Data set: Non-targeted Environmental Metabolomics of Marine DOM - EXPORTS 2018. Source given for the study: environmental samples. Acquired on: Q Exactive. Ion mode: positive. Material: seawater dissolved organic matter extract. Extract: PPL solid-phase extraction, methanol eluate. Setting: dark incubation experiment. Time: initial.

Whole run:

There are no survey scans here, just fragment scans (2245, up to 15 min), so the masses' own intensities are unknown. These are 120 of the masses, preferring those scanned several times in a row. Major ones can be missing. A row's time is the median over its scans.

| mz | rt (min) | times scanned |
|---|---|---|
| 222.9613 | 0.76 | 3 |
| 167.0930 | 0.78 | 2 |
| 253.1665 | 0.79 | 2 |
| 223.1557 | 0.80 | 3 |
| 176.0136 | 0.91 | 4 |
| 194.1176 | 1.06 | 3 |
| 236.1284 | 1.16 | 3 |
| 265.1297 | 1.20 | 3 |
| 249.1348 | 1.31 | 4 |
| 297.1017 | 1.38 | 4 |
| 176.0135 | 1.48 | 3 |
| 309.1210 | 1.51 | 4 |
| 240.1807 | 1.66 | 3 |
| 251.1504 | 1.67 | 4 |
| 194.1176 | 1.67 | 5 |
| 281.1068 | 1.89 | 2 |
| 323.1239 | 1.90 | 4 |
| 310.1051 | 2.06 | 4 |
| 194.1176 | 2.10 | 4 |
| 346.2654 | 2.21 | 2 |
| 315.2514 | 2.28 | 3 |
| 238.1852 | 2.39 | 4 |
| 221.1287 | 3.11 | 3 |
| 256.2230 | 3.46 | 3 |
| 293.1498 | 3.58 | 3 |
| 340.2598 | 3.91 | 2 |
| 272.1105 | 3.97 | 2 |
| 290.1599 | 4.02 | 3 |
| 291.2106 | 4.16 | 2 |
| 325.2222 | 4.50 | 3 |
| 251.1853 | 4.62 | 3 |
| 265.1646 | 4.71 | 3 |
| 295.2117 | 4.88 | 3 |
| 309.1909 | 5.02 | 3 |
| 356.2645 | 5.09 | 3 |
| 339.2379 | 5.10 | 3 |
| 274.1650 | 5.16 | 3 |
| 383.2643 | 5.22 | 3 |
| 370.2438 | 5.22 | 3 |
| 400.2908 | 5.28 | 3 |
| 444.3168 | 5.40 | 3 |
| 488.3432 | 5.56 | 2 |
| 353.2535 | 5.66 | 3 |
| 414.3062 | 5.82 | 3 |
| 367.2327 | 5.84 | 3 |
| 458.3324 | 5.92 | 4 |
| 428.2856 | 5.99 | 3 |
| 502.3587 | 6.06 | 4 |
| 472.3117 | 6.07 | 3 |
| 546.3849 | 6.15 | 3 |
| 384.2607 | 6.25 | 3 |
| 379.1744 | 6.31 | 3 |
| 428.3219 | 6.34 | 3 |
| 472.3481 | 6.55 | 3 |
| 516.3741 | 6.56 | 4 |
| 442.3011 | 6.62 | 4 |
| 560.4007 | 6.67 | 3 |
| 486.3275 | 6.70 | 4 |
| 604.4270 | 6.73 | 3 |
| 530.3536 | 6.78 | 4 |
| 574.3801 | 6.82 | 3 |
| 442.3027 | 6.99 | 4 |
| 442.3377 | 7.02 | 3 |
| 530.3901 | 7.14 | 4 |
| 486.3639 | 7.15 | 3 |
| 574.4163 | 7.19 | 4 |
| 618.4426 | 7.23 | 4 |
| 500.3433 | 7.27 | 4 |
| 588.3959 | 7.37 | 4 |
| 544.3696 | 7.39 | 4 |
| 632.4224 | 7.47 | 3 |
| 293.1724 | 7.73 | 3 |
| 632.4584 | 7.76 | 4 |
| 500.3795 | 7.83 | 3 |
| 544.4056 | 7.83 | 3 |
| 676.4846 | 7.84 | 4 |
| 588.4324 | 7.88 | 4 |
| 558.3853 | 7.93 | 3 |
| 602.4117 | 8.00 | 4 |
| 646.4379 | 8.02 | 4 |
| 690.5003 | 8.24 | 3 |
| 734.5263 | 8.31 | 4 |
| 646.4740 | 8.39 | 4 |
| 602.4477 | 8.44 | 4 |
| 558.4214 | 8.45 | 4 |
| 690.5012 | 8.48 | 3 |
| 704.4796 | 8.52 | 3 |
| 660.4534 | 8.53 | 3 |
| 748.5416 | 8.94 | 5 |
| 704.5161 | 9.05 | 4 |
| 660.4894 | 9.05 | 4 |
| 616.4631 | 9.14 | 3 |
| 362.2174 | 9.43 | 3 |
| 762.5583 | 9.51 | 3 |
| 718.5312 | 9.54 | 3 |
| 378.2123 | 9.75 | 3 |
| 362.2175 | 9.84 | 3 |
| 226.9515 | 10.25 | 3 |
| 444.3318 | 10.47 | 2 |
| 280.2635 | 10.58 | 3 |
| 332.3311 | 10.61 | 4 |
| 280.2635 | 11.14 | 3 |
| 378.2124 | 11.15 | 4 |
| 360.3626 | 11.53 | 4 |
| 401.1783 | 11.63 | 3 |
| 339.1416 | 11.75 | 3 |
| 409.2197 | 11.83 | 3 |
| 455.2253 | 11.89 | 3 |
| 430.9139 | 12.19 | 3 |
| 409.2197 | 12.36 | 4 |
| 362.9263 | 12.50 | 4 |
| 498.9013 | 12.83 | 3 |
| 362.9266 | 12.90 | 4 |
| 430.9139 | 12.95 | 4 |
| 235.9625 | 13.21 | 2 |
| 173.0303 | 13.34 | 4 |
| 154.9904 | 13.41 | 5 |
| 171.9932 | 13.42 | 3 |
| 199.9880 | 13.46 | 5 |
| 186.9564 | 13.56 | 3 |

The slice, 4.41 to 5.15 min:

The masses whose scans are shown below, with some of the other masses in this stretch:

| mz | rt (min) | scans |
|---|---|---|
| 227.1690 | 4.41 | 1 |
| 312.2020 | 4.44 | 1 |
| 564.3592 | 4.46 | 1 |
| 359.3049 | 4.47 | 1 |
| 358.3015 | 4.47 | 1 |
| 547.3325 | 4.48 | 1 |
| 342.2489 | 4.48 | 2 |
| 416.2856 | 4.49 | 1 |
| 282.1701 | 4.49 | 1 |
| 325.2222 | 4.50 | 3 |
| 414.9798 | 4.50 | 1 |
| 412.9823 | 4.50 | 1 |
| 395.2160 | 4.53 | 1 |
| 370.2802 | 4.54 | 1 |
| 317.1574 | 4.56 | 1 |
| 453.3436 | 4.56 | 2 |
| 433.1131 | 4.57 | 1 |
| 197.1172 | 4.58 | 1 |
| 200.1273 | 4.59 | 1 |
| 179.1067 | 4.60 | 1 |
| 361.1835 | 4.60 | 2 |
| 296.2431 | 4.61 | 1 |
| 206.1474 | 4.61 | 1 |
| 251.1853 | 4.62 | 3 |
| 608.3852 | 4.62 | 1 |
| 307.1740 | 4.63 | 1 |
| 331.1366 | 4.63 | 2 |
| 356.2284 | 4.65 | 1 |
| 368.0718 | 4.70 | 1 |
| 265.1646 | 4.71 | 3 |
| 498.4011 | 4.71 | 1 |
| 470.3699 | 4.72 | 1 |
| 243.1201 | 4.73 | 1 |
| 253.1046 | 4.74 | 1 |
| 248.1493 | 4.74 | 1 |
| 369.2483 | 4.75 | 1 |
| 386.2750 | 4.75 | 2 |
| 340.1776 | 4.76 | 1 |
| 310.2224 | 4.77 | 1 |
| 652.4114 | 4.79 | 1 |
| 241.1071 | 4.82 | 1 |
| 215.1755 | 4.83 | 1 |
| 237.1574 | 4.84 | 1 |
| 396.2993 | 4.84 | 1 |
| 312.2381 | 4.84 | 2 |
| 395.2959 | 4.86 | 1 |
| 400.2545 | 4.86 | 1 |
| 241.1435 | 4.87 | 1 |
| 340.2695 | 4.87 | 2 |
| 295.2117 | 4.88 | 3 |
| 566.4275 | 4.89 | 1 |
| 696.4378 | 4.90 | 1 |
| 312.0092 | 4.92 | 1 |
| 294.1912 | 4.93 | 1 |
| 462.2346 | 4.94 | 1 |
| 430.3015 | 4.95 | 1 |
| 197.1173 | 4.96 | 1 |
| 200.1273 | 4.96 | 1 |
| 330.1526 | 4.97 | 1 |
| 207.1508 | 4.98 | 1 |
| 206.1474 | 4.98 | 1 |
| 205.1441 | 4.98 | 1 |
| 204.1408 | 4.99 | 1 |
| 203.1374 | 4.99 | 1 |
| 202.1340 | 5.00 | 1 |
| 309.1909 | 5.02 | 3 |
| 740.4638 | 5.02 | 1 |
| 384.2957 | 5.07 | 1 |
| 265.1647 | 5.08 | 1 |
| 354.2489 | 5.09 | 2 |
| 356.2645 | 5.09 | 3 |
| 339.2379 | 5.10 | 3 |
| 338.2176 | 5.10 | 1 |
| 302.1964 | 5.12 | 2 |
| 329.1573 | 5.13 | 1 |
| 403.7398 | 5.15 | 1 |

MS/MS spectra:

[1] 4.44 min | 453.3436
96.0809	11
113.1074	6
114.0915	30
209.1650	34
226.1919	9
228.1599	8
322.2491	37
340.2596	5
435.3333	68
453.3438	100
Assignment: Composition C24H45N4O4+; not identified further.
Annotated peaks: 453.3438 C24H45N4O4+ precursor | 435.3333 C24H43N4O3+ (loss of H2O) | 340.2596 C18H34N3O3+ (loss of C6H11NO) | 322.2491 C18H32N3O2+ (loss of C6H13NO2) | 228.1599 C12H22NO3+ | 226.1919 C12H24N3O+ | 209.1650 C12H21N2O+ | 114.0915 C6H12NO+ | 113.1074 C6H13N2+ | 96.0809 C6H10N+

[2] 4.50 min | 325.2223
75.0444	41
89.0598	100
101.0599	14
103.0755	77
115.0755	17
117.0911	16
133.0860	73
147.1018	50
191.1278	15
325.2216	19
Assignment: Likely formula C15H32O7 ([M+H]+, ion C15H33O7+).
Annotated peaks: 325.2216 C15H33O7+ precursor | 191.1278 C9H19O4+ (loss of C6H14O3) | 147.1018 C7H15O3+ (loss of C8H18O4) | 133.0860 C6H13O3+ (loss of C9H20O4) | 117.0911 C6H13O2+ | 115.0755 C6H11O2+ | 103.0755 C5H11O2+ | 101.0599 C5H9O2+ | 89.0598 C4H9O2+ | 75.0444 C3H7O2+

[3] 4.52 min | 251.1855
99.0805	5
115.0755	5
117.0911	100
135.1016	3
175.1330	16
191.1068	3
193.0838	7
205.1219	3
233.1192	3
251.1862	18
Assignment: Likely formula C12H26O5 ([M+H]+, ion C12H27O5+). Class: Organooxygen compounds.
Structure candidates for C12H26O5 [M+H]+, most likely first: CC(O)COCC(C)OC(C)COCC(C)O 0.29 | Tetrapropylene glycol, CC(O)COC(C)COC(C)COC(C)CO 0.18 | CC(O)COC(C)COCC(C)OCC(C)O 0.17 | 1-[2-[2-(2-hydroxypropoxy)propoxy]propoxy]propan-2-ol, CC(O)COCC(C)OCC(C)OCC(C)O 0.09 | 3-[3-[3-(3-hydroxypropoxy)propoxy]propoxy]propan-1-ol, OCCCOCCCOCCCOCCCO 0.09 | other 0.18
Annotated peaks: 251.1862 C12H27O5+ precursor | 175.1330 C9H19O3+ (loss of C3H8O2) | 117.0911 C6H13O2+ (loss of C6H14O3) | 115.0755 C6H11O2+ | 99.0805 C6H11O+

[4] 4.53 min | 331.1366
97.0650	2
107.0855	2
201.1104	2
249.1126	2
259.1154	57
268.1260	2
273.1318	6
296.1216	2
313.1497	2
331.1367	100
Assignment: Ion formula probably C13H24NaO8+.
Structure candidates for C13H24O8 [M+Na]+, most likely first: COC(=O)CCOCCOCCOCCOCCC(=O)O 0.13 | other 0.87
Annotated peaks: 331.1367 C13H24NaO8+ precursor | 273.1318 C11H22NaO6+ (loss of C2H2O2) | 259.1154 C10H20NaO6+ (loss of C3H4O2)

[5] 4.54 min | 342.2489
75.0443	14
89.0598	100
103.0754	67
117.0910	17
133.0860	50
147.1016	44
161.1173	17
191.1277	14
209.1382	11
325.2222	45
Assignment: Comes out with scan 2, and the two masses fit one molecule, C15H32O7, as [M+H]+ there and [M+NH4]+ here. The ion is then C15H36NO7+.
Annotated peaks: 325.2222 C15H33O7+ (loss of NH3) | 209.1382 C9H21O5+ (loss of C6H15NO2) | 161.1173 C8H17O3+ | 147.1016 C7H15O3+ | 133.0860 C6H13O3+ | 117.0910 C6H13O2+ | 103.0754 C5H11O2+ | 89.0598 C4H9O2+ | 75.0443 C3H7O2+

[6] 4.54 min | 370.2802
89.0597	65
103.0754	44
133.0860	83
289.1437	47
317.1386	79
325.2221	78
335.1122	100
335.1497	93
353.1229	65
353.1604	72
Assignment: Neutral losses: C2H7N to 325.2221. Fragments with one fitting formula: 133.0860 C6H13O3+, 103.0754 C5H11O2+, 89.0597 C4H9O2+. Commonly read as 133.0860 (polyethylene glycol unit), 89.0597 (polyethylene glycol unit), though other structures fit.

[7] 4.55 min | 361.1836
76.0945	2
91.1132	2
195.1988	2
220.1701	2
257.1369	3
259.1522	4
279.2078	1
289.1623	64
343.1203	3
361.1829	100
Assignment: Ion formula probably C15H30NaO8+.
Annotated peaks: 361.1829 C15H30NaO8+ precursor | 289.1623 C12H26NaO6+ (loss of C3H4O2) | 259.1522 C11H24NaO5+ (loss of C4H6O3) | 257.1369 C11H22NaO5+ (loss of C4H8O3)

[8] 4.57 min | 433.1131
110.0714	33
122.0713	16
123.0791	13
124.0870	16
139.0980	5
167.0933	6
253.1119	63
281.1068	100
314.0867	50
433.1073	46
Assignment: Fragments with one fitting formula: 167.0933 C7H11N4O+, 124.0870 C6H10N3+, 122.0713 C6H8N3+, 110.0714 C5H8N3+. Commonly read as 110.0714 (histidine immonium), though other structures fit. Tentative formulas, best first: C14H21N6O8S+, score 0.10.

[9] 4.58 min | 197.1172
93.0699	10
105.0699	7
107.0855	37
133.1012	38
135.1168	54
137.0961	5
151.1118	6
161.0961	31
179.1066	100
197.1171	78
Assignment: C11H16O3, seen as [M+H]+. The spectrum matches Loliolide, CC1(C)CC(O)CC2(C)OC(=O)C=C12 (MSI level 2).
Annotated peaks: 197.1171 C11H17O3+ precursor | 179.1066 C11H15O2+ (loss of H2O) | 161.0961 C11H13O+ (loss of 2 H2O) | 151.1118 C10H15O+ (loss of CH2O2) | 137.0961 C9H13O+ (loss of C2H4O2) | 135.1168 C10H15+ (loss of CH2O3) | 133.1012 C10H13+ (loss of CH2O2 + H2O) | 107.0855 C8H11+ (loss of C3H6O3) | 105.0699 C8H9+ (loss of C3H8O3) | 93.0699 C7H9+ (loss of C4H8O3)

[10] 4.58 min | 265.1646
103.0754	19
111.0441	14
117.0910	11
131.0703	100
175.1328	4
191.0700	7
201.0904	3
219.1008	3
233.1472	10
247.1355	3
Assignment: Likely formula C12H24O6 ([M+H]+, ion C12H25O6+).
Structure candidates for C12H24O6 [M+H]+, most likely first: CC(O)COC(C)COC(C)COC(C)C(=O)O (in silico) 0.15 | 2-[2-(2-hydroxypropoxy)propoxy]propyl 2-hydroxypropanoate, CC(O)COC(C)COC(C)COC(=O)C(C)O 0.05 | 18-Crown-6, C1COCCOCCOCCOCCOCCO1 0.03 | other 0.77
Annotated peaks: 175.1328 C9H19O3+ (loss of C3H6O3) | 131.0703 C6H11O3+ (loss of C6H14O3) | 117.0910 C6H13O2+ (loss of C6H12O4) | 111.0441 C6H7O2+ | 103.0754 C5H11O2+ (loss of C7H14O4)

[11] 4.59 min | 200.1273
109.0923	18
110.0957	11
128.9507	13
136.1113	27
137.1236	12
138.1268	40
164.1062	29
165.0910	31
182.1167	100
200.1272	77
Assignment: Ion formula probably C10H18NO3+.
Annotated peaks: 200.1272 C10H18NO3+ precursor | 182.1167 C10H16NO2+ (loss of H2O) | 165.0910 C10H13O2+ (loss of H2O + NH3) | 164.1062 C10H14NO+ (loss of 2 H2O) | 138.1268 C9H16N+ (loss of CH2O3) | 136.1113 C9H14N+ (loss of CH2O2 + H2O) | 110.0957 C7H12N+ (loss of C3H6O3)

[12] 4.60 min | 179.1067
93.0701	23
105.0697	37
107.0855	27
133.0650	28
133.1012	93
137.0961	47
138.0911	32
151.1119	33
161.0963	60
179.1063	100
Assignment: Comes out with scan 9, and the two masses fit one molecule, C11H16O3, as [M+H]+ there and [M+H-H2O]+ here. So this ion is probably C11H15O2+.
Structure candidates, most likely first: Loliolide, CC1(C)CC(O)CC2(C)OC(=O)C=C12 as [M+H-H2O]+ 0.19 | 4a,7-dimethyl-6,8a-dihydro-5H-chromen-2-one, CC1=CC2OC(=O)C=CC2(C)CC1 as [M+H]+ 0.04 | other 0.77
Annotated peaks: 179.1063 C11H15O2+ precursor | 161.0963 C11H13O+ (loss of H2O) | 151.1119 C10H15O+ (loss of CO) | 137.0961 C9H13O+ (loss of C2H2O) | 133.1012 C10H13+ (loss of CH2O2) | 133.0650 C9H9O+ (loss of C2H6O) | 107.0855 C8H11+ (loss of C3H4O2) | 105.0697 C8H9+ (loss of C3H6O2) | 93.0701 C7H9+ (loss of C4H6O2)

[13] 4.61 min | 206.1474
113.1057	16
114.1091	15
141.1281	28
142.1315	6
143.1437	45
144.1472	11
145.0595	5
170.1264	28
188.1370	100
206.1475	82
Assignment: Neutral losses: H2O to 188.1370, 2 H2O to 170.1264.

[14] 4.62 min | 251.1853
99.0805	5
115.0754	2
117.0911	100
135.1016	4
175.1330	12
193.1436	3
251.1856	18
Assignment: Composition C12H27O5+; not identified further. Class: Organooxygen compounds.
Annotated peaks: 251.1856 C12H27O5+ precursor | 175.1330 C9H19O3+ (loss of C3H8O2) | 135.1016 C6H15O3+ (loss of C6H12O2) | 117.0911 C6H13O2+ (loss of C6H14O3) | 99.0805 C6H11O+

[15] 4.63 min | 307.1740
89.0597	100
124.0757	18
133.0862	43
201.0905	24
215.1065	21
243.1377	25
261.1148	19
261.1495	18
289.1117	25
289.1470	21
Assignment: Fragments with one fitting formula: 133.0862 C6H13O3+, 124.0757 C7H10NO+, 89.0597 C4H9O2+. Commonly read as 133.0862 (polyethylene glycol unit), 89.0597 (polyethylene glycol unit), though other structures fit.

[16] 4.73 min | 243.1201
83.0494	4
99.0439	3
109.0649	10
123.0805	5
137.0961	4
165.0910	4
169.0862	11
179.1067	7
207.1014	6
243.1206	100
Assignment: Fragments with one fitting formula: 169.0862 C9H13O3+.

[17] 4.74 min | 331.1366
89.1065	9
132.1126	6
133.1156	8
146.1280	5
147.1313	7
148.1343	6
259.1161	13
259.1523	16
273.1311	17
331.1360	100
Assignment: No confident match or formula.

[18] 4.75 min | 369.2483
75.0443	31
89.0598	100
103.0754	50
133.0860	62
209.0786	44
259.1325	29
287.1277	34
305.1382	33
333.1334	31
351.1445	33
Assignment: Likely formula C17H36O8 ([M+H]+, ion C17H37O8+).

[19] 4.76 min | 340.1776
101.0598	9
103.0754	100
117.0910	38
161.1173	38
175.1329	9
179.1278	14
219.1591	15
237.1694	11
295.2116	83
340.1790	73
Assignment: Fragments with one fitting formula: 161.1173 C8H17O3+, 117.0910 C6H13O2+, 103.0754 C5H11O2+, 101.0598 C5H9O2+.

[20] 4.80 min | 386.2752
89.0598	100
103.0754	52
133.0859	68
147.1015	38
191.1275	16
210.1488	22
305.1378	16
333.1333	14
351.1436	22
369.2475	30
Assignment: Elutes with scan 18, and the two masses fit one molecule, C17H36O8, as [M+H]+ there and [M+NH4]+ here. That would make the ion C17H40NO8+.
Annotated peaks: 369.2475 C17H37O8+ (loss of NH3) | 210.1488 C12H20NO2+ | 191.1275 C9H19O4+ | 147.1015 C7H15O3+ | 133.0859 C6H13O3+ | 103.0754 C5H11O2+ | 89.0598 C4H9O2+

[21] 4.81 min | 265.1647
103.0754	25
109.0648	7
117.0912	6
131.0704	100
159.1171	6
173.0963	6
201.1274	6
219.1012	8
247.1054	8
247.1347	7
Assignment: Likely formula C12H24O6 ([M+H]+, ion C12H25O6+).
Structure candidates for C12H24O6 [M+H]+, most likely first: 18-Crown-6, C1COCCOCCOCCOCCOCCO1 0.19 | CC(O)COC(C)COC(C)COC(C)C(=O)O (in silico) 0.04 | 2-[2-(2-hydroxypropoxy)propoxy]propyl 2-hydroxypropanoate, CC(O)COC(C)COC(C)COC(=O)C(C)O 0.03 | other 0.74
Annotated peaks: 131.0704 C6H11O3+ (loss of C6H14O3) | 117.0912 C6H13O2+ (loss of C6H12O4) | 109.0648 C7H9O+ | 103.0754 C5H11O2+ (loss of C7H14O4)

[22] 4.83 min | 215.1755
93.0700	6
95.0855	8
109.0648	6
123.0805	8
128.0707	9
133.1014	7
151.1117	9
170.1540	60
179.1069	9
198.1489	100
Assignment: Tentatively N'-pentylhexanediamide, CCCCCNC(=O)CCCCC(N)=O or a related isomer (C11H22N2O2, [M+H]+).
Structure candidates for C11H22N2O2 [M+H]+, most likely first: N'-pentylhexanediamide, CCCCCNC(=O)CCCCC(N)=O 0.22 | N'-(3-methylbutyl)hexanediamide, CC(C)CCNC(=O)CCCCC(N)=O 0.03 | other 0.75
Annotated peaks: 198.1489 C11H20NO2+ (loss of NH3) | 170.1540 C10H20NO+ (loss of CH3NO) | 151.1117 C10H15O+ | 133.1014 C10H13+ | 128.0707 C6H10NO2+ (loss of C5H13N) | 123.0805 C8H11O+ | 109.0648 C7H9O+ | 95.0855 C7H11+ (loss of C4H12N2O2) | 93.0700 C7H9+

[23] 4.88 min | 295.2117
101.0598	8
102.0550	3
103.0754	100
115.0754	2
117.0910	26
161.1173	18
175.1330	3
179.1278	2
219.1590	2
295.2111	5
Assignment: Composition C14H31O6+; not identified further. Class: Organooxygen compounds.
Annotated peaks: 295.2111 C14H31O6+ precursor | 161.1173 C8H17O3+ (loss of C6H14O3) | 117.0910 C6H13O2+ (loss of C8H18O4) | 103.0754 C5H11O2+ (loss of C9H20O4) | 101.0598 C5H9O2+

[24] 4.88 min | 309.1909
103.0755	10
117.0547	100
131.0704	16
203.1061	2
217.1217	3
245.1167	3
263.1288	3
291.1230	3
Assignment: Likely formula C14H28O7 ([M+H]+, ion C14H29O7+).
Annotated peaks: 131.0704 C6H11O3+ (loss of C8H18O4) | 117.0547 C5H9O3+ (loss of C9H20O4) | 103.0755 C5H11O2+

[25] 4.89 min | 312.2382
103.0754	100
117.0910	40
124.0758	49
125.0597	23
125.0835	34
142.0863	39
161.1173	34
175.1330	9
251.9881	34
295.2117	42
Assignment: Composition C14H34NO6+; not identified further.
Annotated peaks: 295.2117 C14H31O6+ (loss of NH3) | 161.1173 C8H17O3+ | 125.0597 C7H9O2+ | 117.0910 C6H13O2+ | 103.0754 C5H11O2+

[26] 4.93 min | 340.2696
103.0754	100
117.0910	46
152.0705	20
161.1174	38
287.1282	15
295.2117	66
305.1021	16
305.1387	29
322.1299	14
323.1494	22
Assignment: Ion formula probably C16H38NO6+.
Annotated peaks: 295.2117 C14H31O6+ (loss of C2H7N) | 161.1174 C8H17O3+ | 117.0910 C6H13O2+ | 103.0754 C5H11O2+

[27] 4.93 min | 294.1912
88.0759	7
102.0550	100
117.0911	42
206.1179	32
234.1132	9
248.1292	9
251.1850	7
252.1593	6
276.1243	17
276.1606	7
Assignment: Ion formula probably C13H28NO6+. This spectrum alone may not be enough to confirm it.
Annotated peaks: 251.1850 C12H27O5+ (loss of HNCO) | 206.1179 C12H16NO2+ | 117.0911 C6H13O2+ (loss of C7H15NO4)

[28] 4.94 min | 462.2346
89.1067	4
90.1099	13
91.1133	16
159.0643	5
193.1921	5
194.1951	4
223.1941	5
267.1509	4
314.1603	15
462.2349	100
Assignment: No annotation.

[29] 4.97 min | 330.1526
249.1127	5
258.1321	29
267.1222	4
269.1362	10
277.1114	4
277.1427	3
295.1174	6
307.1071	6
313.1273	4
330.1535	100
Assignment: Neutral losses: NH3 to 313.1273.

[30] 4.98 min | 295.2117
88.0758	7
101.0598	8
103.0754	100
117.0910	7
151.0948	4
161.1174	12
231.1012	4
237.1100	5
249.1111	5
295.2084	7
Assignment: Likely formula C14H30O6 ([M+H]+, ion C14H31O6+). This scan alone may not settle the call.
Annotated peaks: 295.2084 C14H31O6+ precursor | 161.1174 C8H17O3+ (loss of C6H14O3) | 117.0910 C6H13O2+ (loss of C8H18O4) | 103.0754 C5H11O2+ (loss of C9H20O4) | 101.0598 C5H9O2+

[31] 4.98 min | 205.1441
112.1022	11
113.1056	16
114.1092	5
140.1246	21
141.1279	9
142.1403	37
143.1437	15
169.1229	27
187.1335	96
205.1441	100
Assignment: Likely formula C10H20O4 ([M+H]+, ion C10H21O4+).
Annotated peaks: 205.1441 C10H21O4+ precursor | 187.1335 C10H19O3+ (loss of H2O) | 169.1229 C10H17O2+ (loss of 2 H2O)

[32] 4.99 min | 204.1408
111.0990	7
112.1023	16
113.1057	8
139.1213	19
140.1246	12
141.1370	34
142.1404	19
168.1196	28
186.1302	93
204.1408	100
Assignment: Neutral losses: H2O to 186.1302, 2 H2O to 168.1196, CH2O2 + H2O to 140.1246.

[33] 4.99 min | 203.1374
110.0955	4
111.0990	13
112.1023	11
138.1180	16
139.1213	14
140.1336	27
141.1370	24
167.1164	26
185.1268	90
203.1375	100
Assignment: Neutral losses: H2O to 185.1268, 2 H2O to 167.1164, CH2O2 + H2O to 139.1213.

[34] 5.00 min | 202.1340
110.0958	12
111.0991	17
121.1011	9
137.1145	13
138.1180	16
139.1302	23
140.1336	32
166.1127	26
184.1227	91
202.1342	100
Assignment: Neutral losses: H2O to 184.1227, 2 H2O to 166.1127, CH2O2 + H2O to 138.1180. Fragments with one fitting formula: 121.1011 C9H13+.

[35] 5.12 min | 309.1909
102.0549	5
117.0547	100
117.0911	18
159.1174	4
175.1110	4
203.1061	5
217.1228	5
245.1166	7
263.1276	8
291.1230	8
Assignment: Likely formula C14H28O7 ([M+H]+, ion C14H29O7+).
Annotated peaks: 159.1174 C12H15+ | 117.0911 C6H13O2+ (loss of C8H16O5) | 117.0547 C5H9O3+ (loss of C9H20O4)

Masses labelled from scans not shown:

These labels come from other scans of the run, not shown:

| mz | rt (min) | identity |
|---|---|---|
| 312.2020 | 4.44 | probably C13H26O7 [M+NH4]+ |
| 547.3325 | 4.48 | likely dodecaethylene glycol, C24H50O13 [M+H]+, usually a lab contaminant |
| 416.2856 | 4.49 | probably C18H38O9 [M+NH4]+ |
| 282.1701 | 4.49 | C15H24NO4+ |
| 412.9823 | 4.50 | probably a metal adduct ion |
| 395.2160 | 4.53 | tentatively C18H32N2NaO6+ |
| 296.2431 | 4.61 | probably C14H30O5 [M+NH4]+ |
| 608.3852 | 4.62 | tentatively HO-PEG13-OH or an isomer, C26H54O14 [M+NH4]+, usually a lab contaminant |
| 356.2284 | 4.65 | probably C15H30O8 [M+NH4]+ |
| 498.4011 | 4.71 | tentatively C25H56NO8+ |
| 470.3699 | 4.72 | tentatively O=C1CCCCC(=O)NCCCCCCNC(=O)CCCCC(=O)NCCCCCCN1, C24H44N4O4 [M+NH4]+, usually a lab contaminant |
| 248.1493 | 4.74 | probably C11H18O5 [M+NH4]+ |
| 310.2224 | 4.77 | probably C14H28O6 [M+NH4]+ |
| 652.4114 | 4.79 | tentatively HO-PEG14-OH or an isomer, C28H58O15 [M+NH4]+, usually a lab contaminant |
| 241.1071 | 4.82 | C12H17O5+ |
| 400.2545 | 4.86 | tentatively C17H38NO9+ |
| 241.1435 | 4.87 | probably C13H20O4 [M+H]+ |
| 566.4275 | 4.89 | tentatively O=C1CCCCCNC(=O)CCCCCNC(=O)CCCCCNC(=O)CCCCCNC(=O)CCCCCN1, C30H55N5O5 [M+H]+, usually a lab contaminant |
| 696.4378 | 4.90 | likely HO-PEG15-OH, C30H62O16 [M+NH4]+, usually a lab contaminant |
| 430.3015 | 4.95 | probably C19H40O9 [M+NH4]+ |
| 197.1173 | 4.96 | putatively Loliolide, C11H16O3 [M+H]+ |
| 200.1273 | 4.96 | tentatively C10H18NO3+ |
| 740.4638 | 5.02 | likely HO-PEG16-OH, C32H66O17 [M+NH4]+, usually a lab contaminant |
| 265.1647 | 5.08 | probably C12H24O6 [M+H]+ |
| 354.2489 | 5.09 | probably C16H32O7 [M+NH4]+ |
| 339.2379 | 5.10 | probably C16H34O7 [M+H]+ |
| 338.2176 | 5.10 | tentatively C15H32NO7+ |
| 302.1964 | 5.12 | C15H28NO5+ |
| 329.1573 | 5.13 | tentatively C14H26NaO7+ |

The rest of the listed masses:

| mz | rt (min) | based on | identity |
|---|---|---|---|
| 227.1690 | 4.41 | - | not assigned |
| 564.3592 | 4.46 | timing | probably [M+NH4]+ of the molecule that gives 547.3325 (likely dodecaethylene glycol), usually a lab contaminant |
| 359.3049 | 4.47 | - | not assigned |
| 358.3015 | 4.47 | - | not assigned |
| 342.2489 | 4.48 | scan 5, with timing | probably [M+NH4]+ of the molecule that gives 325.2222 (C15H32O7) |
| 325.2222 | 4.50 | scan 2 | probably C15H32O7 [M+H]+ |
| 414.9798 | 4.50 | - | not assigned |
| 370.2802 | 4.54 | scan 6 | not assigned |
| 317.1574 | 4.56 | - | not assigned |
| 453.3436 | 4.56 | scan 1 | C24H45N4O4+ |
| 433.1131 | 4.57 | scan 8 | not assigned |
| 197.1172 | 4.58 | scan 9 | putatively Loliolide, C11H16O3 [M+H]+ |
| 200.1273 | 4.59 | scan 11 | tentatively C10H18NO3+ |
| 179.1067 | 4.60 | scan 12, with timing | probably [M+H-H2O]+ of the molecule that gives 197.1172 (putatively Loliolide) |
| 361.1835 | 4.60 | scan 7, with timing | probably [M+Na]+ of the molecule that gives 356.2284 (C15H30O8) |
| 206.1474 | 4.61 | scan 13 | not assigned |
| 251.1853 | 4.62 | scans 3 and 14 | probably C12H26O5 [M+H]+ |
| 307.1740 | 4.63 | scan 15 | not assigned |
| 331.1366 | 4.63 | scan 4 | tentatively C13H24NaO8+ |
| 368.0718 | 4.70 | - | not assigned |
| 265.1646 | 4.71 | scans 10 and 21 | probably C12H24O6 [M+H]+ |
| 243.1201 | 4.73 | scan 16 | not assigned |
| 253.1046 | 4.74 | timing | probably [M+Na]+ of the molecule that gives 248.1493 (C11H18O5) |
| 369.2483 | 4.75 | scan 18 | probably C17H36O8 [M+H]+ |
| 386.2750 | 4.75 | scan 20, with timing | probably [M+NH4]+ of the molecule that gives 369.2483 (C17H36O8) |
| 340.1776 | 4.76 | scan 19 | not assigned |
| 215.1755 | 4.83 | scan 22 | tentatively N'-pentylhexanediamide or an isomer, C11H22N2O2 [M+H]+ |
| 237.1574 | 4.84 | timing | probably [M+Na]+ of the molecule that gives 215.1755 (tentatively N'-pentylhexanediamide or an isomer) |
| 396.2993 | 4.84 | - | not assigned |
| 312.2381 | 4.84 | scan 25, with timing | probably [M+NH4]+ of the molecule that gives 295.2117 (C14H30O6) |
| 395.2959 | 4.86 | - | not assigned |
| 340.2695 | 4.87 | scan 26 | tentatively C16H38NO6+ |
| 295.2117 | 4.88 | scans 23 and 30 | probably C14H30O6 [M+H]+ |
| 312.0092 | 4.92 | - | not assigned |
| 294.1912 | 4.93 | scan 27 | tentatively C13H28NO6+ |
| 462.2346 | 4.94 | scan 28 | not assigned |
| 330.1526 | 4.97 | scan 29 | not assigned |
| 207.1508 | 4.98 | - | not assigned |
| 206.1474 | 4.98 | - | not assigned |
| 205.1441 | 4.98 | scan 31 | probably C10H20O4 [M+H]+ |
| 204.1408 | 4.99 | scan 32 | not assigned |
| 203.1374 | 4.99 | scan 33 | not assigned |
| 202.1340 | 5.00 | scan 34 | not assigned |
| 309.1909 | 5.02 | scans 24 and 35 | probably C14H28O7 [M+H]+ |
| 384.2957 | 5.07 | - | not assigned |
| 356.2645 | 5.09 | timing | probably [M+NH4]+ of the molecule that gives 339.2379 (C16H34O7) |
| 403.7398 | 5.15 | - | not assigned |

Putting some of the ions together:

- At 4.48 min, 2 masses probably come from one molecule, likely dodecaethylene glycol (C24H50O13), usually a lab contaminant: 547.3325 [M+H]+ and 564.3592 [M+NH4]+.
- At 4.50 min, 2 masses probably come from one molecule, C15H32O7: 325.2222 [M+H]+ and 342.2489 [M+NH4]+.
- At 4.58 min, 2 masses probably come from one molecule, putatively Loliolide (C11H16O3): 197.1172 [M+H]+ and 179.1067 [M+H-H2O]+.
- At 4.65 min, 2 masses probably come from one molecule, C15H30O8: 356.2284 [M+NH4]+ and 361.1835 [M+Na]+.
- At 4.74 min, 2 masses probably come from one molecule, C11H18O5: 248.1493 [M+NH4]+ and 253.1046 [M+Na]+.
- At 4.75 min, 2 masses probably come from one molecule, C17H36O8: 369.2483 [M+H]+ and 386.2750 [M+NH4]+.
- At 4.83 min, 2 masses probably come from one molecule, tentatively N'-pentylhexanediamide or an isomer (C11H22N2O2): 215.1755 [M+H]+ and 237.1574 [M+Na]+.
- At 4.88 min, 2 masses probably come from one molecule, C14H30O6: 295.2117 [M+H]+ and 312.2381 [M+NH4]+.
- At 5.10 min, 2 masses probably come from one molecule, C16H34O7: 339.2379 [M+H]+ and 356.2645 [M+NH4]+.